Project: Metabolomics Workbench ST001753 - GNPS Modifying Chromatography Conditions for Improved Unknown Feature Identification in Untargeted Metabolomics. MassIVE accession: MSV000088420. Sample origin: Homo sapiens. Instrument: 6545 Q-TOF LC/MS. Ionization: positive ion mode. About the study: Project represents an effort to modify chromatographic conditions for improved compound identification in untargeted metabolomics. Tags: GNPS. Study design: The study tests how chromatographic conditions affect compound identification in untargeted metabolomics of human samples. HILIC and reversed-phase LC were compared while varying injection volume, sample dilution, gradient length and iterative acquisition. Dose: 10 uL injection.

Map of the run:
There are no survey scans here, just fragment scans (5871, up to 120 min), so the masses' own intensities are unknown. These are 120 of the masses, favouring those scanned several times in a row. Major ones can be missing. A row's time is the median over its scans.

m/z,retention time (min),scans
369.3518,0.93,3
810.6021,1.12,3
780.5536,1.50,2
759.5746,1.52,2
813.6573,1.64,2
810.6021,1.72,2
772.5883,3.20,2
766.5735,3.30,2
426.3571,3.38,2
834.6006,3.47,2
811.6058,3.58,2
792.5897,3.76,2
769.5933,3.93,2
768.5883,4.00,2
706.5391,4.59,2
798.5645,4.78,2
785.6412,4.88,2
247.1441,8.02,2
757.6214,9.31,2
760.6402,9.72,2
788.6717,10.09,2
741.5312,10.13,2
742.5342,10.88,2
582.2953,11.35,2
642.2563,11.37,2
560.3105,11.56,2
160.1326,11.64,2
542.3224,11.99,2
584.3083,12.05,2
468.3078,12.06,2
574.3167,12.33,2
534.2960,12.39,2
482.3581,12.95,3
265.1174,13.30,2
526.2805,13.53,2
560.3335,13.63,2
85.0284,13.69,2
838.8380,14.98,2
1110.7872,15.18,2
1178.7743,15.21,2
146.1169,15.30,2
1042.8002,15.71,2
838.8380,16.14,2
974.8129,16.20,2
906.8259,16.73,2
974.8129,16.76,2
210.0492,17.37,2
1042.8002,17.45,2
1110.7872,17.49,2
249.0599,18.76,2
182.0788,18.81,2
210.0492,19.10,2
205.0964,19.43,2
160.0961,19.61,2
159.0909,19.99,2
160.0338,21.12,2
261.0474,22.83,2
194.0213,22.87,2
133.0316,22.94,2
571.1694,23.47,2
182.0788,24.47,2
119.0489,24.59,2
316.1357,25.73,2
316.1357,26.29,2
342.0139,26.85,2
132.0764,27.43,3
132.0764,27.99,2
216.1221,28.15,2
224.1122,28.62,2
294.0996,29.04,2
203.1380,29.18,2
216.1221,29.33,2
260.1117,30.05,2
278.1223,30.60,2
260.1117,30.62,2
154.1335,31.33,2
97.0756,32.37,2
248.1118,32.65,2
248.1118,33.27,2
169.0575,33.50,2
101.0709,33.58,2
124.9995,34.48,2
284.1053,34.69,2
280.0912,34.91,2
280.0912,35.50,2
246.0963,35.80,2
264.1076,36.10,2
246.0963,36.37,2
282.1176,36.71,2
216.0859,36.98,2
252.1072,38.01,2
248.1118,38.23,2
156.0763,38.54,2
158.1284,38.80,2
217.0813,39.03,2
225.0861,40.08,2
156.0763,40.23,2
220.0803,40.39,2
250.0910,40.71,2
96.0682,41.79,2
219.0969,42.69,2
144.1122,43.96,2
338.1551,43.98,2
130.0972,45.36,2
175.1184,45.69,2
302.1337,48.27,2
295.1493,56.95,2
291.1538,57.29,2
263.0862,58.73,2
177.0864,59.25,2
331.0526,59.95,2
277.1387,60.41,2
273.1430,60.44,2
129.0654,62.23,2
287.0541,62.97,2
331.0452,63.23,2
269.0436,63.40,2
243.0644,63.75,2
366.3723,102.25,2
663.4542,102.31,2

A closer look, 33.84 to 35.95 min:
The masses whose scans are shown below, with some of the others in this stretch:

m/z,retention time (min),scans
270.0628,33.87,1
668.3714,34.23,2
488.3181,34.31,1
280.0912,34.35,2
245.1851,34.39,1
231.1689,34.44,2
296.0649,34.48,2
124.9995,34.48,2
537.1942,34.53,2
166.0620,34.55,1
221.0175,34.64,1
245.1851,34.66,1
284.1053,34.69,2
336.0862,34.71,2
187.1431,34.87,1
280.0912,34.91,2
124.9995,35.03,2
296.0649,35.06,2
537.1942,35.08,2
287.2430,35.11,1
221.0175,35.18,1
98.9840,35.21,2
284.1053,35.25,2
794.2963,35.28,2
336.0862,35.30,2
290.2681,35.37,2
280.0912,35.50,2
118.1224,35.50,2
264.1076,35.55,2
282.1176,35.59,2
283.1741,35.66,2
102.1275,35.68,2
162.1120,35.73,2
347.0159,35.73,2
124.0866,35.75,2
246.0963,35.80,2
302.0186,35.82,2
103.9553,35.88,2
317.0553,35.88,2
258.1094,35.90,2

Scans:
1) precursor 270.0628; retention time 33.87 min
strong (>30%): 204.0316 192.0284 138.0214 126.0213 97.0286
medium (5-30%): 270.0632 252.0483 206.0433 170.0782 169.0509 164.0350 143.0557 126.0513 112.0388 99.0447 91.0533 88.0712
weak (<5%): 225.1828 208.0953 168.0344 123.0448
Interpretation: The ion is C8H16NO7S+. Class: Organic sulfonic acids and derivatives.
Possible structures for C8H17NO8S [M+H-H2O]+ (probability): O=C(CNCCS(=O)(=O)O)C(O)C(O)C(O)CO (0.48); O=CC(NCCS(=O)(=O)O)C(O)C(O)C(O)CO (in silico) (0.04); none of these (0.48)
Assigned peaks: 91.0533 = C7H7+; 97.0286 = C5H5O2+; 99.0447 = C5H7O2+; 112.0388 = C5H6NO2+; 126.0213 = C2H8NO3S+; 138.0214 = C3H8NO3S+; 164.0350 = C8H6NO3+; 204.0316 = C7H10NO4S+; 270.0632 = C8H16NO7S+ (precursor)

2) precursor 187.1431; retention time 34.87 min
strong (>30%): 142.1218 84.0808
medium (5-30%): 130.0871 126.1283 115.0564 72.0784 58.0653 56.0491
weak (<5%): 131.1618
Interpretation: The ion is C9H19N2O2+.
Assigned peaks: 56.0491 = C3H6N+; 58.0653 = C3H8N+; 84.0808 = C5H10N+; 126.1283 = C8H16N+ loss of CH3NO2; 130.0871 = C6H12NO2+ loss of C3H7N; 142.1218 = C8H16NO+ loss of CH3NO

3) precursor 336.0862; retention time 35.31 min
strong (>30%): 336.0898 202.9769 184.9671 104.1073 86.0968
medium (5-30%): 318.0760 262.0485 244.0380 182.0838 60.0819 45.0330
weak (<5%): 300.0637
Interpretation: Fragments with one fitting formula: 104.1073 C5H14NO+, 86.0968 C5H12N+, 45.0330 C2H5O+. Commonly read as 104.1073 (choline), 86.0968 (leucine or isoleucine immonium), though other structures fit. No confident formula. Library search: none.

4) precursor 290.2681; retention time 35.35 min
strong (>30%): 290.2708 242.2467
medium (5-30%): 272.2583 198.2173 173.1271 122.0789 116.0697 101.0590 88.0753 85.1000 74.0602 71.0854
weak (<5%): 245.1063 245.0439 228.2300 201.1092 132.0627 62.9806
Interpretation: C16H36NO3+; most likely C16H35NO3 as [M+H]+. No structure assigned.
Possible structures for C16H32O3 [M+NH4]+ (probability): hydroxyhexadecanoate, CCCCCCCCCCCCCCC(O)C(=O)O (0.13); none of these (0.87)
Assigned peaks: 71.0854 = C5H11+; 74.0602 = C3H8NO+; 85.1000 = C6H13+; 88.0753 = C4H10NO+; 101.0590 = C5H9O2+; 116.0697 = C5H10NO2+; 242.2467 = C15H32NO+ loss of CH4O2; 272.2583 = C16H34NO2+ loss of H2O; 290.2708 = C16H36NO3+ (precursor)

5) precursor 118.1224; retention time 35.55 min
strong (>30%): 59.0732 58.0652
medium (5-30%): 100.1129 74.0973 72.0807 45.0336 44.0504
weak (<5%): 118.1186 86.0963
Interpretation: [M+H]+ of C6H15NO, probably N,N-Diethylethanolamine, CCN(CC)CCO. Class: Organonitrogen compounds.
Possible structures for C6H15NO [M+H]+ (probability): N,N-Diethylethanolamine, CCN(CC)CCO (0.80); none of these (0.20)
Assigned peaks: 44.0504 = C2H6N+ loss of C4H10O; 45.0336 = C2H5O+ loss of C4H11N; 58.0652 = C3H8N+ loss of C3H8O; 72.0807 = C4H10N+ loss of C2H6O; 74.0973 = C4H12N+ loss of C2H4O; 86.0963 = C5H12N+ loss of CH4O; 100.1129 = C6H14N+ loss of H2O

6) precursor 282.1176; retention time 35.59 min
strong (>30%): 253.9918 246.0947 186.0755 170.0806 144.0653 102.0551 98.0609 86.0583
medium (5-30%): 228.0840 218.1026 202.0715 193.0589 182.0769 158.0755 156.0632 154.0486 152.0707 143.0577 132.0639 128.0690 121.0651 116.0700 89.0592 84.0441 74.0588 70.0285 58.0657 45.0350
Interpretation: C10H20NO8+; most likely C10H19NO8 as [M+H]+. No structure assigned.
Possible structures for C10H19NO8 [M+H]+ (probability): N-(3,4,5,6,7,8-hexahydroxy-1-oxooctan-2-yl)acetamide, CC(=O)NC(C=O)C(O)C(O)C(O)C(O)C(O)CO (0.31); N-(1-Deoxy-1-fructosyl)threonine, CC(O)C(NCC1(O)OC(CO)C(O)C1O)C(=O)O (0.04); none of these (0.65)
Assigned peaks: 58.0657 = C3H8N+; 70.0285 = C3H4NO+; 74.0588 = C3H8NO+; 84.0441 = C4H6NO+; 89.0592 = C4H9O2+; 98.0609 = C5H8NO+; 102.0551 = C4H8NO2+; 116.0700 = C5H10NO2+; 121.0651 = C8H9O+; 144.0653 = C6H10NO3+; 152.0707 = C8H10NO2+; 154.0486 = C7H8NO3+; 170.0806 = C8H12NO3+; 186.0755 = C8H12NO4+; 202.0715 = C8H12NO5+; 218.1026 = C9H16NO5+ loss of CH2O2 + H2O

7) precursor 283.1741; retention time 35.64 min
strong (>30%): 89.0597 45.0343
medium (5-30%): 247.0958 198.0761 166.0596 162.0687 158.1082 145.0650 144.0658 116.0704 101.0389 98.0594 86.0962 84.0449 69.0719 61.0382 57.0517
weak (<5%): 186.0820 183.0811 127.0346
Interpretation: Fragments with one fitting formula: 144.0658 C6H10NO3+, 116.0704 C5H10NO2+, 89.0597 C4H9O2+, 86.0962 C5H12N+, 84.0449 C4H6NO+, 45.0343 C2H5O+. Commonly read as 89.0597 (polyethylene glycol unit), though other structures fit. No confident formula. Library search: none.

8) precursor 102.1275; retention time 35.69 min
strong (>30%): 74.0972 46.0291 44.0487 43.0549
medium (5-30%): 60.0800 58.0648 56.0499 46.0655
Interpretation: The ion is C6H16N+. Class: Organonitrogen compounds.
Assigned peaks: 43.0549 = C3H7+ loss of C3H9N; 44.0487 = C2H6N+ loss of C4H10; 46.0655 = C2H8N+ loss of C4H8; 58.0648 = C3H8N+ loss of C3H8; 60.0800 = C3H10N+ loss of C3H6; 74.0972 = C4H12N+ loss of C2H4

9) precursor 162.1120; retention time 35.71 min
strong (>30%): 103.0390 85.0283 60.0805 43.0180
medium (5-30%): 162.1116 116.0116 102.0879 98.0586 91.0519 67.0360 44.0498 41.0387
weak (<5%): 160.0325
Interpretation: The ion is C7H16NO3+. Class: Organonitrogen compounds.
Assigned peaks: 41.0387 = C3H5+; 43.0180 = C2H3O+; 44.0498 = C2H6N+; 60.0805 = C3H10N+; 85.0283 = C4H5O2+; 103.0390 = C4H7O3+ loss of C3H9N; 162.1116 = C7H16NO3+ (precursor)

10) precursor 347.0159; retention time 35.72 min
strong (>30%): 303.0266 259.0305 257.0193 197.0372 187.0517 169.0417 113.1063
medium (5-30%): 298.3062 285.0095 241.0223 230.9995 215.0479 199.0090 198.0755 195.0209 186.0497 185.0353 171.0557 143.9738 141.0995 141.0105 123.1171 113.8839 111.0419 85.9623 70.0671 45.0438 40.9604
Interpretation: Tentatively O=C(O)c1cnn(-c2nc3cc(OC(F)(F)F)c(Cl)cc3[nH]2)c1 or a related isomer (C12H6ClF3N4O3, [M+H]+). A better scan would help confirm this.
Possible structures for C12H6ClF3N4O3 [M+H]+ (probability): O=C(O)c1cnn(-c2nc3cc(OC(F)(F)F)c(Cl)cc3[nH]2)c1 (0.23); none of these (0.77)
Assigned peaks: 171.0557 = C10H7N2O+; 195.0209 = C8H4FN2O3+; 215.0479 = C11H6FN3O+•; 241.0223 = C10H4F3N2O2+; 259.0305 = C10H6F3N2O3+ loss of C2HClN2; 285.0095 = C11H6ClF2N3O2+•; 303.0266 = C11H7ClF3N4O+ loss of CO2

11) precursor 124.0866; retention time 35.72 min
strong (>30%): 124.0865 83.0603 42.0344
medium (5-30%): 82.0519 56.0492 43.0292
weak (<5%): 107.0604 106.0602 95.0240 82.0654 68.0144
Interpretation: The ion is C6H10N3+.
Assigned peaks: 42.0344 = C2H4N+ loss of C4H6N2; 56.0492 = C3H6N+ loss of C3H4N2; 82.0654 = C5H8N+ loss of CH2N2; 83.0603 = C4H7N2+ loss of C2H3N; 107.0604 = C6H7N2+ loss of NH3; 124.0865 = C6H10N3+ (precursor)

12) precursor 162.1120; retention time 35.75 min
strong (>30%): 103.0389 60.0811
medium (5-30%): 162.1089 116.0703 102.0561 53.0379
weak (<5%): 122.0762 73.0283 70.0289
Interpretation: The ion is C7H16NO3+.
Assigned peaks: 53.0379 = C4H5+; 60.0811 = C3H10N+; 103.0389 = C4H7O3+ loss of C3H9N; 116.0703 = C5H10NO2+ loss of C2H6O

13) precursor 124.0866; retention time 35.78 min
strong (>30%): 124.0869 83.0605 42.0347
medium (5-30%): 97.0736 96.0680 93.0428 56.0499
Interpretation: The ion is C6H10N3+.
Assigned peaks: 42.0347 = C2H4N+ loss of C4H6N2; 56.0499 = C3H6N+ loss of C3H4N2; 83.0605 = C4H7N2+ loss of C2H3N; 124.0869 = C6H10N3+ (precursor)

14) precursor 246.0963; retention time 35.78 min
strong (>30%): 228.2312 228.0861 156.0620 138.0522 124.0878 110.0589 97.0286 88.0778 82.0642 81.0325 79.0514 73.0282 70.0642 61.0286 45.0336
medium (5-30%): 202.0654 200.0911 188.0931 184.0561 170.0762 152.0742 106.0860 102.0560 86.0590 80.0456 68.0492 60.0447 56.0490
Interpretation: Best ion formula, uncertain: C10H16NO6+.
Assigned peaks: 45.0336 = C2H5O+; 56.0490 = C3H6N+; 60.0447 = C2H6NO+; 61.0286 = C2H5O2+; 68.0492 = C4H6N+; 70.0642 = C4H8N+; 73.0282 = C3H5O2+; 81.0325 = C5H5O+; 82.0642 = C5H8N+; 86.0590 = C4H8NO+; 97.0286 = C5H5O2+; 102.0560 = C4H8NO2+; 106.0860 = C4H12NO2+; 110.0589 = C6H8NO+; 200.0911 = C9H14NO4+ loss of CH2O2; 228.0861 = C10H14NO5+ loss of H2O

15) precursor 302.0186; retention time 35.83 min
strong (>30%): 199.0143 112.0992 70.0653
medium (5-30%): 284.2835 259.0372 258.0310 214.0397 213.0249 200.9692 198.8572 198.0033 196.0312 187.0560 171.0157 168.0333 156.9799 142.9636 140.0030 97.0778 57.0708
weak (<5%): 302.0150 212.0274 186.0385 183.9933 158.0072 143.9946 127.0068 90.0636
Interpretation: Fragments with one fitting formula: 70.0653 C4H8N+, 57.0708 C4H9+. Commonly read as 70.0653 (proline immonium), though other structures fit. No confident formula. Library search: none.

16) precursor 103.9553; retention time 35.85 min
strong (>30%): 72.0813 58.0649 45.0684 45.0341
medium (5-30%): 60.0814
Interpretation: No confident formula. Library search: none.

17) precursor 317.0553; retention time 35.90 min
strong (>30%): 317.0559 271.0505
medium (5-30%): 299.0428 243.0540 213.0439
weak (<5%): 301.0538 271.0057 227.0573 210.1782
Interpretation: Mass differences fit CH2O2 to 271.0505, C2H2O3 to 243.0540. Formula candidates: C10H13N4O6S+ 0.14. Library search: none.

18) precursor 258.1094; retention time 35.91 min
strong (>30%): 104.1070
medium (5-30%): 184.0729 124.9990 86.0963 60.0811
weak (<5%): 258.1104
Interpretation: Neutral formula C8H20NO6P ([M+H]+); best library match Glycero-3-phosphocholine, SMILES C[N+](C)(C)CCOP(=O)([O-])OCC(O)CO. Belongs to Lipids and lipid-like molecules / Glycerophospholipids.
Assigned peaks: 60.0811 = C3H10N+; 86.0963 = C5H12N+; 104.1070 = C5H14NO+; 124.9990 = C2H6O4P+; 184.0729 = C5H15NO4P+ loss of C3H6O2; 258.1104 = C8H21NO6P+ (precursor)

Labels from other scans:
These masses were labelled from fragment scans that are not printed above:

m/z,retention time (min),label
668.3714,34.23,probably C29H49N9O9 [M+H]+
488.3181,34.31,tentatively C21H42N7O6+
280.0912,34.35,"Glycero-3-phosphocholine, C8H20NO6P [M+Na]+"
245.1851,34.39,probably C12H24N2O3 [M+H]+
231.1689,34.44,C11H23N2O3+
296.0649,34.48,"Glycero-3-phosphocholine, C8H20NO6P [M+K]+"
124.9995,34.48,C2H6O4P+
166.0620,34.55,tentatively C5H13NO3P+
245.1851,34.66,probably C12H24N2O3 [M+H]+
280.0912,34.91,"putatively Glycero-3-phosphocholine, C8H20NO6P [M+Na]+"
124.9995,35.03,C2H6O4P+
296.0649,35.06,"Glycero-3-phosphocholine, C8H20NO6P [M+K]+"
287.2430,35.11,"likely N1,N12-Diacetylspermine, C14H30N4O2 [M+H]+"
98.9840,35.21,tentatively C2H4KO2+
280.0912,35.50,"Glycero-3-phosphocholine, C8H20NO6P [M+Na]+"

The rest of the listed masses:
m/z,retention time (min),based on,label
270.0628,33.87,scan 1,C8H16NO7S+
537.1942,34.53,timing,probably [2M+Na]+ of the molecule that gives 296.0649 (Glycero-3-phosphocholine)
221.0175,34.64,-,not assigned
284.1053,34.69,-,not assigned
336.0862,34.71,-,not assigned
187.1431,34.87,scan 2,C9H19N2O2+
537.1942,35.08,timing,probably [2M+Na]+ of the molecule that gives 296.0649 (Glycero-3-phosphocholine)
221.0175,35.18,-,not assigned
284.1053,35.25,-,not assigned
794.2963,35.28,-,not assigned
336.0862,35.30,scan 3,not assigned
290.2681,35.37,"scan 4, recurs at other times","probably C16H35NO3 [M+H]+ (perhaps background, or a peak's tail)"
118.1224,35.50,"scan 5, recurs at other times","likely N,N-Diethylethanolamine, C6H15NO [M+H]+, usually a lab contaminant (perhaps background, or a peak's tail)"
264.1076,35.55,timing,probably [M+H-H2O]+ of the molecule that gives 282.1176 (C10H19NO8)
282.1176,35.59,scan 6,probably C10H19NO8 [M+H]+
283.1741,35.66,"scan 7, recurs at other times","not assigned (perhaps background, or a peak's tail)"
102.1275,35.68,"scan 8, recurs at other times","C6H16N+ (perhaps background, or a peak's tail)"
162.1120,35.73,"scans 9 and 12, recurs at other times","C7H16NO3+ (perhaps background, or a peak's tail)"
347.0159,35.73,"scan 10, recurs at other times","tentatively O=C(O)c1cnn(-c2nc3cc(OC(F)(F)F)c(Cl)cc3[nH]2)c1 or an isomer, C12H6ClF3N4O3 [M+H]+ (perhaps background, or a peak's tail)"
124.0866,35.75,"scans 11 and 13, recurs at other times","C6H10N3+ (perhaps background, or a peak's tail)"
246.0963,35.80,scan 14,tentatively C10H16NO6+
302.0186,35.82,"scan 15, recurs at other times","not assigned (perhaps background, or a peak's tail)"
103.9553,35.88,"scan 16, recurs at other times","not assigned (perhaps background, or a peak's tail)"
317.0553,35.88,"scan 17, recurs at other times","not assigned (perhaps background, or a peak's tail)"
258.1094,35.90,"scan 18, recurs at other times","putatively Glycero-3-phosphocholine, C8H20NO6P [M+H]+ (perhaps background, or a peak's tail)"

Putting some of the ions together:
- At 34.48 min, 2 masses probably come from one molecule, Glycero-3-phosphocholine (C8H20NO6P): 296.0649 [M+K]+ and 537.1942 [2M+Na]+.
- At 35.06 min, 2 masses probably come from one molecule, Glycero-3-phosphocholine (C8H20NO6P): 296.0649 [M+K]+ and 537.1942 [2M+Na]+.
- At 35.59 min, 2 masses probably come from one molecule, C10H19NO8: 282.1176 [M+H]+ and 264.1076 [M+H-H2O]+.